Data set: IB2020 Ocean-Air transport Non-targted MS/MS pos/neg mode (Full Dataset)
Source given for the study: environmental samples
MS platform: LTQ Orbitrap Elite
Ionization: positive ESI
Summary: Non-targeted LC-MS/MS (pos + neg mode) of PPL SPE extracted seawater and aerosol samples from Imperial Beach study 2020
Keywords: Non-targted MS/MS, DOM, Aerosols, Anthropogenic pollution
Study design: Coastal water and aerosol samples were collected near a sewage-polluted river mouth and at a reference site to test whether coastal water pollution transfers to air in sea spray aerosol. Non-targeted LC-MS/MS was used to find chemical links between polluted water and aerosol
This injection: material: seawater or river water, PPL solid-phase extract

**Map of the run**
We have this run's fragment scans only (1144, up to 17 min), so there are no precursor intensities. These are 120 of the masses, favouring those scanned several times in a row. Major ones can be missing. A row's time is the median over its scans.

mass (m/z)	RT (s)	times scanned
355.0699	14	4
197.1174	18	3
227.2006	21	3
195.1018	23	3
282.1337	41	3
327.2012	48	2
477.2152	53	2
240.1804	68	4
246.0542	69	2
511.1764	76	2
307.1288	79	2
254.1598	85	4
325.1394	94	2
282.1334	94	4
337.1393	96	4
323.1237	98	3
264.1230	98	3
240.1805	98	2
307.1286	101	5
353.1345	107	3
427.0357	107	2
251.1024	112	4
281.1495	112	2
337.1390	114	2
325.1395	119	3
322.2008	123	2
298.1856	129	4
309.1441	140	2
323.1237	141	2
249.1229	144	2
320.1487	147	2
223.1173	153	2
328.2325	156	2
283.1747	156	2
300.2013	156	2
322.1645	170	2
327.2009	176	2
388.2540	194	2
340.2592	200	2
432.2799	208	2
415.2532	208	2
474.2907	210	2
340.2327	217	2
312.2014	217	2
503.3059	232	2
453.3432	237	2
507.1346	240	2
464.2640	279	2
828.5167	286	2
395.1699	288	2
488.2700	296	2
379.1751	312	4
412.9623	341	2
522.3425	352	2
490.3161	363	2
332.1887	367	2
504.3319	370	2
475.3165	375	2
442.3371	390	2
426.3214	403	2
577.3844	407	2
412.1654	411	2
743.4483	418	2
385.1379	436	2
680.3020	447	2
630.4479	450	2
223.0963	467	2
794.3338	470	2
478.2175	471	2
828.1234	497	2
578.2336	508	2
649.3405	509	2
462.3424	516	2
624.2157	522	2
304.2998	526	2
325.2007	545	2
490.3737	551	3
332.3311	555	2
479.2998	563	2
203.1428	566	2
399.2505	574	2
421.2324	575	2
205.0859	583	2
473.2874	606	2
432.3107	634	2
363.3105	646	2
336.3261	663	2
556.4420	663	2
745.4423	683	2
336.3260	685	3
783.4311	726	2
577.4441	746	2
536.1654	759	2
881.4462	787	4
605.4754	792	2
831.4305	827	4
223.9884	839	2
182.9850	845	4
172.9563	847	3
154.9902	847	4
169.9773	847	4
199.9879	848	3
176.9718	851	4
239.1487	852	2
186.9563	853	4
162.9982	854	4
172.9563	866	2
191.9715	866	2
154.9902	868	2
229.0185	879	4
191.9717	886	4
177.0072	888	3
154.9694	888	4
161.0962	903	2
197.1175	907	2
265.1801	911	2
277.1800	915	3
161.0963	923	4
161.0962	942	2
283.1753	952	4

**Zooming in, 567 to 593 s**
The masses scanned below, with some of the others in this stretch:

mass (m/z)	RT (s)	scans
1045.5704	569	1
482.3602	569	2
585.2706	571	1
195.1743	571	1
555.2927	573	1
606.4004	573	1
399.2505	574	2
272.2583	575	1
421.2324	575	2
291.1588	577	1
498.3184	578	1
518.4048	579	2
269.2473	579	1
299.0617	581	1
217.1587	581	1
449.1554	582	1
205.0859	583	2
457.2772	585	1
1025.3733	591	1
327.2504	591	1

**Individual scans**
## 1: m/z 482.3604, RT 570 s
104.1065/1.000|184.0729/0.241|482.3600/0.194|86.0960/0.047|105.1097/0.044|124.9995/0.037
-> Likely the lipid LPC O-16:0 (C24H52NO6P, [M+H]+). Estimated probability 0.84.
Assigned peaks:
482.3600 = C24H53NO6P+ (precursor)
184.0729 = C5H15NO4P+
104.1065 = C5H14NO+
86.0960 = C5H12N+

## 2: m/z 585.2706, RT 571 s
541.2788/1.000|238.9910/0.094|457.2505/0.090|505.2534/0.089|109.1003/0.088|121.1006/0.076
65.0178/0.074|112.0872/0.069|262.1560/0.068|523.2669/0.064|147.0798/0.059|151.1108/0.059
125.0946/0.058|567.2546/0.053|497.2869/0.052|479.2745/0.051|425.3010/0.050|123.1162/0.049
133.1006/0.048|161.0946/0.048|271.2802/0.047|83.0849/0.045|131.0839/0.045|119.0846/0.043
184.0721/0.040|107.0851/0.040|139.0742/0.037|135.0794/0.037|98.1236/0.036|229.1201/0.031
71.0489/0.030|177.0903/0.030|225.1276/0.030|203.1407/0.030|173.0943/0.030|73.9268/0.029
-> Likely formula C33H36N4O6 ([M+H]+, ion C33H37N4O6+). This scan alone may not settle the call. Estimated probability 0.70.
Assigned peaks:
541.2788 = C32H37N4O4+ (CO2 lost)
523.2669 = C32H35N4O3+ (CH2O3 lost)
161.0946 = C11H13O+
151.1108 = C10H15O+
147.0798 = C10H11O+
133.1006 = C10H13+
123.1162 = C9H15+
121.1006 = C9H13+
119.0846 = C9H11+
112.0872 = C5H10N3+
109.1003 = C8H13+
83.0849 = C6H11+

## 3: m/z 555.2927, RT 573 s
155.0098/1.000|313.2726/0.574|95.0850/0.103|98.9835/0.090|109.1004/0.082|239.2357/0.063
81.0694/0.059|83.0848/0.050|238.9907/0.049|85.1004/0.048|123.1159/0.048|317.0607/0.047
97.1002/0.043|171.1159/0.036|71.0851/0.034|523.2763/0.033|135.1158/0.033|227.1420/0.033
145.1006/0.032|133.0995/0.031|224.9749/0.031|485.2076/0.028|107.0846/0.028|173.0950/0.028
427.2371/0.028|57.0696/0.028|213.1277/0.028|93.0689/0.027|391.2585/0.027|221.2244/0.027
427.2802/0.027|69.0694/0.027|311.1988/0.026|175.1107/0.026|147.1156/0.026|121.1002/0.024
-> Likely the lipid LPI 16:0 (C25H49O12P, [M+H-H2O]+). Estimated probability 0.80.
Assigned peaks:
313.2726 = C19H37O3+
239.2357 = C16H31O+
155.0098 = C3H8O5P+
123.1159 = C9H15+
109.1004 = C8H13+
98.9835 = H4O4P+
97.1002 = C7H13+
95.0850 = C7H11+
85.1004 = C6H13+
83.0848 = C6H11+
81.0694 = C6H9+

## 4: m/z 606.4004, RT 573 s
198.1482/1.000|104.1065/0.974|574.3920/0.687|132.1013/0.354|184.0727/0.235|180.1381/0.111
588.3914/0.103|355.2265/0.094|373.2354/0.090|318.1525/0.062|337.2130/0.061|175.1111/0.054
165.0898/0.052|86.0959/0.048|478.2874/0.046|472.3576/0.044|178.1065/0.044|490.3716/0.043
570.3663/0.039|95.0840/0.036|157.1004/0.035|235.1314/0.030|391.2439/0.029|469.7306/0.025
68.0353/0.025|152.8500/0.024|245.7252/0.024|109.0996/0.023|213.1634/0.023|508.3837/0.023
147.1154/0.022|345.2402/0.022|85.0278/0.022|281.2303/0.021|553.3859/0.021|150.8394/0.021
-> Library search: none. No formula scored well. Small ions: 132.1013 C6H14NO2+, 104.1065 C5H14NO+. Possible markers: 104.1065 (choline).

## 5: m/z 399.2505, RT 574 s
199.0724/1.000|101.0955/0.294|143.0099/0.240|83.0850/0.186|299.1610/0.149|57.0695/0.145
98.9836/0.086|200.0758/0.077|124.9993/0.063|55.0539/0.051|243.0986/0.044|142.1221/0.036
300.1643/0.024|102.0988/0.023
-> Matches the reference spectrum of Tri(butoxyethyl)phosphate. Formula C18H39O7P, ion [M+H]+, structure CCCCOCCOP(=O)(OCCOCCCC)OCCOCCCC.
Assigned peaks:
299.1610 = C12H28O6P+
243.0986 = C8H20O6P+
199.0724 = C6H16O5P+
143.0099 = C2H8O5P+
124.9993 = C2H6O4P+
101.0955 = C6H13O+
98.9836 = H4O4P+
83.0850 = C6H11+
57.0695 = C4H9+

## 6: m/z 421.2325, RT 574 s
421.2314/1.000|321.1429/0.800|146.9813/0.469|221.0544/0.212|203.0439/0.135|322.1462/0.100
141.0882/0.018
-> Elutes with scan 5, and the two masses fit one molecule, C18H39O7P, as [M+H]+ there and [M+Na]+ here. The ion is then C18H39NaO7P+.
Chance of each structure for C18H39O7P [M+Na]+:
Tri(butoxyethyl)phosphate, CCCCOCCOP(=O)(OCCOCCCC)OCCOCCCC: 0.17
other: 0.83
Assigned peaks:
421.2314 = C18H39NaO7P+ (precursor)
321.1429 = C12H27NaO6P+
221.0544 = C6H15NaO5P+
203.0439 = C6H13NaO4P+
146.9813 = C2H5NaO4P+

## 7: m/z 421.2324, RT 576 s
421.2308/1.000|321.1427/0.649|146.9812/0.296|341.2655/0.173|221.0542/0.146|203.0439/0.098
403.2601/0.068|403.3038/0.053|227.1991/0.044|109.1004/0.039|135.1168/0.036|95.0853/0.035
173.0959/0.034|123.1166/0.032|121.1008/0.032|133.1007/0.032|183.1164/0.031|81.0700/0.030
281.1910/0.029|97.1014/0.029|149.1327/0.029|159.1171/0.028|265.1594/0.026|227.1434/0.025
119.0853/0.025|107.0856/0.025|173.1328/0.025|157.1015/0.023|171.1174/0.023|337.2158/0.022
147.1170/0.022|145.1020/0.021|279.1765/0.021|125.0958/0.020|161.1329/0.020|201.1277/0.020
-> Elutes with scan 5, and the two masses fit one molecule, C18H39O7P, as [M+H]+ there and [M+Na]+ here. [M+Na]+ of C18H39O7P; probably Tri(butoxyethyl)phosphate, CCCCOCCOP(=O)(OCCOCCCC)OCCOCCCC or a near isomer. Estimated probability 0.89. Likely class: Organic phosphoric acids and derivatives.
Chance of each structure for C18H39O7P [M+Na]+:
Tri(butoxyethyl)phosphate, CCCCOCCOP(=O)(OCCOCCCC)OCCOCCCC: 0.46
tris(6-hydroxyhexyl) phosphate, O=P(OCCCCCCO)(OCCCCCCO)OCCCCCCO: 0.21
tris[2-(2-methylpropoxy)ethyl] phosphate, CC(C)COCCOP(=O)(OCCOCC(C)C)OCCOCC(C)C: 0.07
other: 0.26
Assigned peaks:
421.2308 = C18H39NaO7P+ (precursor)
341.2655 = C18H38NaO4+ (HPO3 lost)
321.1427 = C12H27NaO6P+
227.1991 = C14H27O2+
221.0542 = C6H15NaO5P+
203.0439 = C6H13NaO4P+
183.1164 = C14H15+
173.0959 = C12H13O+
159.1171 = C12H15+
149.1327 = C11H17+
146.9812 = C2H5NaO4P+
135.1168 = C10H15+
133.1007 = C10H13+
123.1166 = C9H15+
121.1008 = C9H13+
109.1004 = C8H13+
97.1014 = C7H13+
95.0853 = C7H11+
81.0700 = C6H9+

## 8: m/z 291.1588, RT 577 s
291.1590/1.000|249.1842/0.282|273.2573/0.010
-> Best ion formula, uncertain: C17H23O4+. This scan alone may not settle the call.

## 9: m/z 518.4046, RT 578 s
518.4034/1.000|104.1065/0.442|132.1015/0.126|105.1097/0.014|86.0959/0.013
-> Tentatively LDGCC 18:0, CCCCCCCCCCCCCCCCCC(=O)OCC(O)COC(OCC[N+](C)(C)C)C(=O)[O-] or a related isomer (C28H55NO7, [M+H]+). Estimated probability 0.63.
Assigned peaks:
518.4034 = C28H56NO7+ (precursor)
132.1015 = C6H14NO2+
104.1065 = C5H14NO+

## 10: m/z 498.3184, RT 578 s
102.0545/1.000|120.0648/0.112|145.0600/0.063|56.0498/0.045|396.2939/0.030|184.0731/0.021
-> Best ion formula, uncertain: C23H49NO8P+. Estimated probability 0.50.
Chance of each structure for C23H48NO8P [M+H]+:
CCCCCCCCCCCCCCCCOCC(O)COP(=O)(O)OC(C)C(N)C(=O)O: 0.10
other: 0.90
Assigned peaks:
120.0648 = C4H10NO3+
102.0545 = C4H8NO2+
56.0498 = C3H6N+

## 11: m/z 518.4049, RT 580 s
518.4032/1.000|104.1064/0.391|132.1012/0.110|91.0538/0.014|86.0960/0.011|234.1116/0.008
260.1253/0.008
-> Tentatively LDGCC 18:0, CCCCCCCCCCCCCCCCCC(=O)OCC(O)COC(OCC[N+](C)(C)C)C(=O)[O-] or a related isomer (C28H55NO7, [M+H]+). Estimated probability 0.60.
Assigned peaks:
518.4032 = C28H56NO7+ (precursor)
132.1012 = C6H14NO2+
104.1064 = C5H14NO+

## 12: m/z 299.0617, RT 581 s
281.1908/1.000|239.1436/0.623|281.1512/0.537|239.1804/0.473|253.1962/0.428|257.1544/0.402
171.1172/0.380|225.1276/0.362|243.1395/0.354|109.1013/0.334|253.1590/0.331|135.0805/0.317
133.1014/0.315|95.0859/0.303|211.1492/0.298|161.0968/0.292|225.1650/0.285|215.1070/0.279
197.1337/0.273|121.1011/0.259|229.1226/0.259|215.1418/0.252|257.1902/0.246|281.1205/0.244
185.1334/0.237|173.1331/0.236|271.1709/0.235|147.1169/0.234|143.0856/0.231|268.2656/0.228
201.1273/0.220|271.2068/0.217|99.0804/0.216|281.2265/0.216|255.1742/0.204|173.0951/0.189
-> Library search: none. No formula scored well.

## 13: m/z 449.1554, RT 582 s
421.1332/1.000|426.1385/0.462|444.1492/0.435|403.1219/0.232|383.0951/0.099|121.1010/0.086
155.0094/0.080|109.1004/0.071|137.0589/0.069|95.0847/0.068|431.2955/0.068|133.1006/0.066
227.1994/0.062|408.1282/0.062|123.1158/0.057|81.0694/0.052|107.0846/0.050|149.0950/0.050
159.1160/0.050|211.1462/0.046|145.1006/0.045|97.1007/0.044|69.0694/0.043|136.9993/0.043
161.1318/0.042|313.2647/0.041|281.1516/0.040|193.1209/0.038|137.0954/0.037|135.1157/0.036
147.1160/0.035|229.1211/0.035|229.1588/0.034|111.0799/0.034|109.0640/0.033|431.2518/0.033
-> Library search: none. No formula scored well. Small ions: 133.1006 C10H13+, 121.1010 C9H13+, 109.1004 C8H13+, 95.0847 C7H11+, 81.0694 C6H9+.

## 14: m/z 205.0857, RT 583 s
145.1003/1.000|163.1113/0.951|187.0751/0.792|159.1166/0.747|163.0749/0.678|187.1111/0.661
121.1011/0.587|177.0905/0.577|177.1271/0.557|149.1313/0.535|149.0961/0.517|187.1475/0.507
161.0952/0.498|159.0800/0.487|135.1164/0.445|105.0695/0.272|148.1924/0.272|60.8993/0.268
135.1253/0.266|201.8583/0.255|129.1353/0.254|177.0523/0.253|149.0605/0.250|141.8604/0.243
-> Composition C12H13O3+; not identified further.

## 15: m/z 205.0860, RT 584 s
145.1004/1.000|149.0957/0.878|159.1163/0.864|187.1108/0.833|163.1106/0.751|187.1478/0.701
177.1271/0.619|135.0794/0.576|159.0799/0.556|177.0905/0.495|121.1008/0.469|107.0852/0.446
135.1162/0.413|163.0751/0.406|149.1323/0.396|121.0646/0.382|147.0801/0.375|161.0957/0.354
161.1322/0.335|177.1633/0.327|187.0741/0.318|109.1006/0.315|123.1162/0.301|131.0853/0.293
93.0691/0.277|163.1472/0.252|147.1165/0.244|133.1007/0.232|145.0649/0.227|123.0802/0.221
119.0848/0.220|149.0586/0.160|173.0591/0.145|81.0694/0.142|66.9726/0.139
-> Best ion formula, uncertain: C12H13O3+. Estimated probability 0.88.
Assigned peaks:
187.0741 = C12H11O2+ (H2O lost)
177.0905 = C11H13O2+ (CO lost)
173.0591 = C11H9O2+ (CH4O lost)
163.0751 = C10H11O2+ (C2H2O lost)
161.0957 = C11H13O+ (CO2 lost)
159.0799 = C11H11O+ (CH2O2 lost)
149.0957 = C10H13O+ (C2O2 lost)
149.0586 = C9H9O2+ (C3H4O lost)
147.0801 = C10H11O+ (C2H2O2 lost)
145.0649 = C10H9O+ (C2H4O2 lost)
135.0794 = C9H11O+ (C3H2O2 lost)
133.1007 = C10H13+ (C2O3 lost)
131.0853 = C10H11+ (C2H2O3 lost)
123.0802 = C8H11O+ (C4H2O2 lost)
121.1008 = C9H13+ (C3O3 lost)
121.0646 = C8H9O+ (C4H4O2 lost)
119.0848 = C9H11+ (C3H2O3 lost)
107.0852 = C8H11+ (C4H2O3 lost)
93.0691 = C7H9+
81.0694 = C6H9+

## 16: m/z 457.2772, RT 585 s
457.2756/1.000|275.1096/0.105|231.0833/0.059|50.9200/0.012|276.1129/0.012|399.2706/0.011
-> Tentatively CCCCCCCCCCCC(=O)OCCOCCOCCOCCOCC(=O)O or a related isomer (C22H42O8, [M+Na]+). Estimated probability 0.69. Likely class: Carboxylic acids and derivatives.
Assigned peaks:
457.2756 = C22H42NaO8+ (precursor)
399.2706 = C20H40NaO6+ (C2H2O2 lost)
275.1096 = C10H20NaO7+
231.0833 = C8H16NaO6+

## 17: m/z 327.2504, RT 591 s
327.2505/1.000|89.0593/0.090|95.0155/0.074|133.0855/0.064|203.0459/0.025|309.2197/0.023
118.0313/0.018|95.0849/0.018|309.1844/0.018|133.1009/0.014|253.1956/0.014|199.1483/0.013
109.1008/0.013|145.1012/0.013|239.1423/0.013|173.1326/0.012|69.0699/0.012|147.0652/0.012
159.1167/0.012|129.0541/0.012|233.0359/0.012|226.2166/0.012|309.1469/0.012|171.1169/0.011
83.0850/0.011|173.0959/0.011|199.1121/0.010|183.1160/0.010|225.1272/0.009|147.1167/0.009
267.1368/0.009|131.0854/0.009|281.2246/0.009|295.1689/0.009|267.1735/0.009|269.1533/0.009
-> Composition C17H36NaO4+; not identified further. This ion alone may not settle the call.

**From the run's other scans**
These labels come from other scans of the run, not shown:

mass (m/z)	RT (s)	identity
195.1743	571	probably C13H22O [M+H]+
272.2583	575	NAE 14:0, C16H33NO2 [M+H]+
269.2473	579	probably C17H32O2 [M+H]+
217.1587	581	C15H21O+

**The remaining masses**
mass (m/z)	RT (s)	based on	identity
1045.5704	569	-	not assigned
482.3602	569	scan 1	likely LPC O-16:0, C24H52NO6P [M+H]+
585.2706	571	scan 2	probably C33H36N4O6 [M+H]+
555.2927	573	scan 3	likely LPI 16:0, C25H49O12P [M+H-H2O]+
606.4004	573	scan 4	not assigned
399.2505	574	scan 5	putatively Tri(butoxyethyl)phosphate, C18H39O7P [M+H]+, usually a lab contaminant
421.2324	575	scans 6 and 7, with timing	probably [M+Na]+ of the molecule that gives 399.2505 (putatively Tri(butoxyethyl)phosphate), usually a lab contaminant
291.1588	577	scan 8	tentatively C17H23O4+
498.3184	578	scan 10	tentatively C23H49NO8P+
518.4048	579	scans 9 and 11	tentatively LDGCC 18:0 or an isomer, C28H55NO7 [M+H]+
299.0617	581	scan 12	not assigned
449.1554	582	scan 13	not assigned
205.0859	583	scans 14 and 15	probably C12H13O3+
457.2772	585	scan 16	tentatively CCCCCCCCCCCC(=O)OCCOCCOCCOCCOCC(=O)O or an isomer, C22H42O8 [M+Na]+, usually a lab contaminant
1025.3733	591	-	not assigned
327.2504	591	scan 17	probably C17H36NaO4+

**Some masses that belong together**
- At 574 s, 2 masses probably come from one molecule, putatively Tri(butoxyethyl)phosphate (C18H39O7P), usually a lab contaminant: 399.2505 [M+H]+ and 421.2324 [M+Na]+.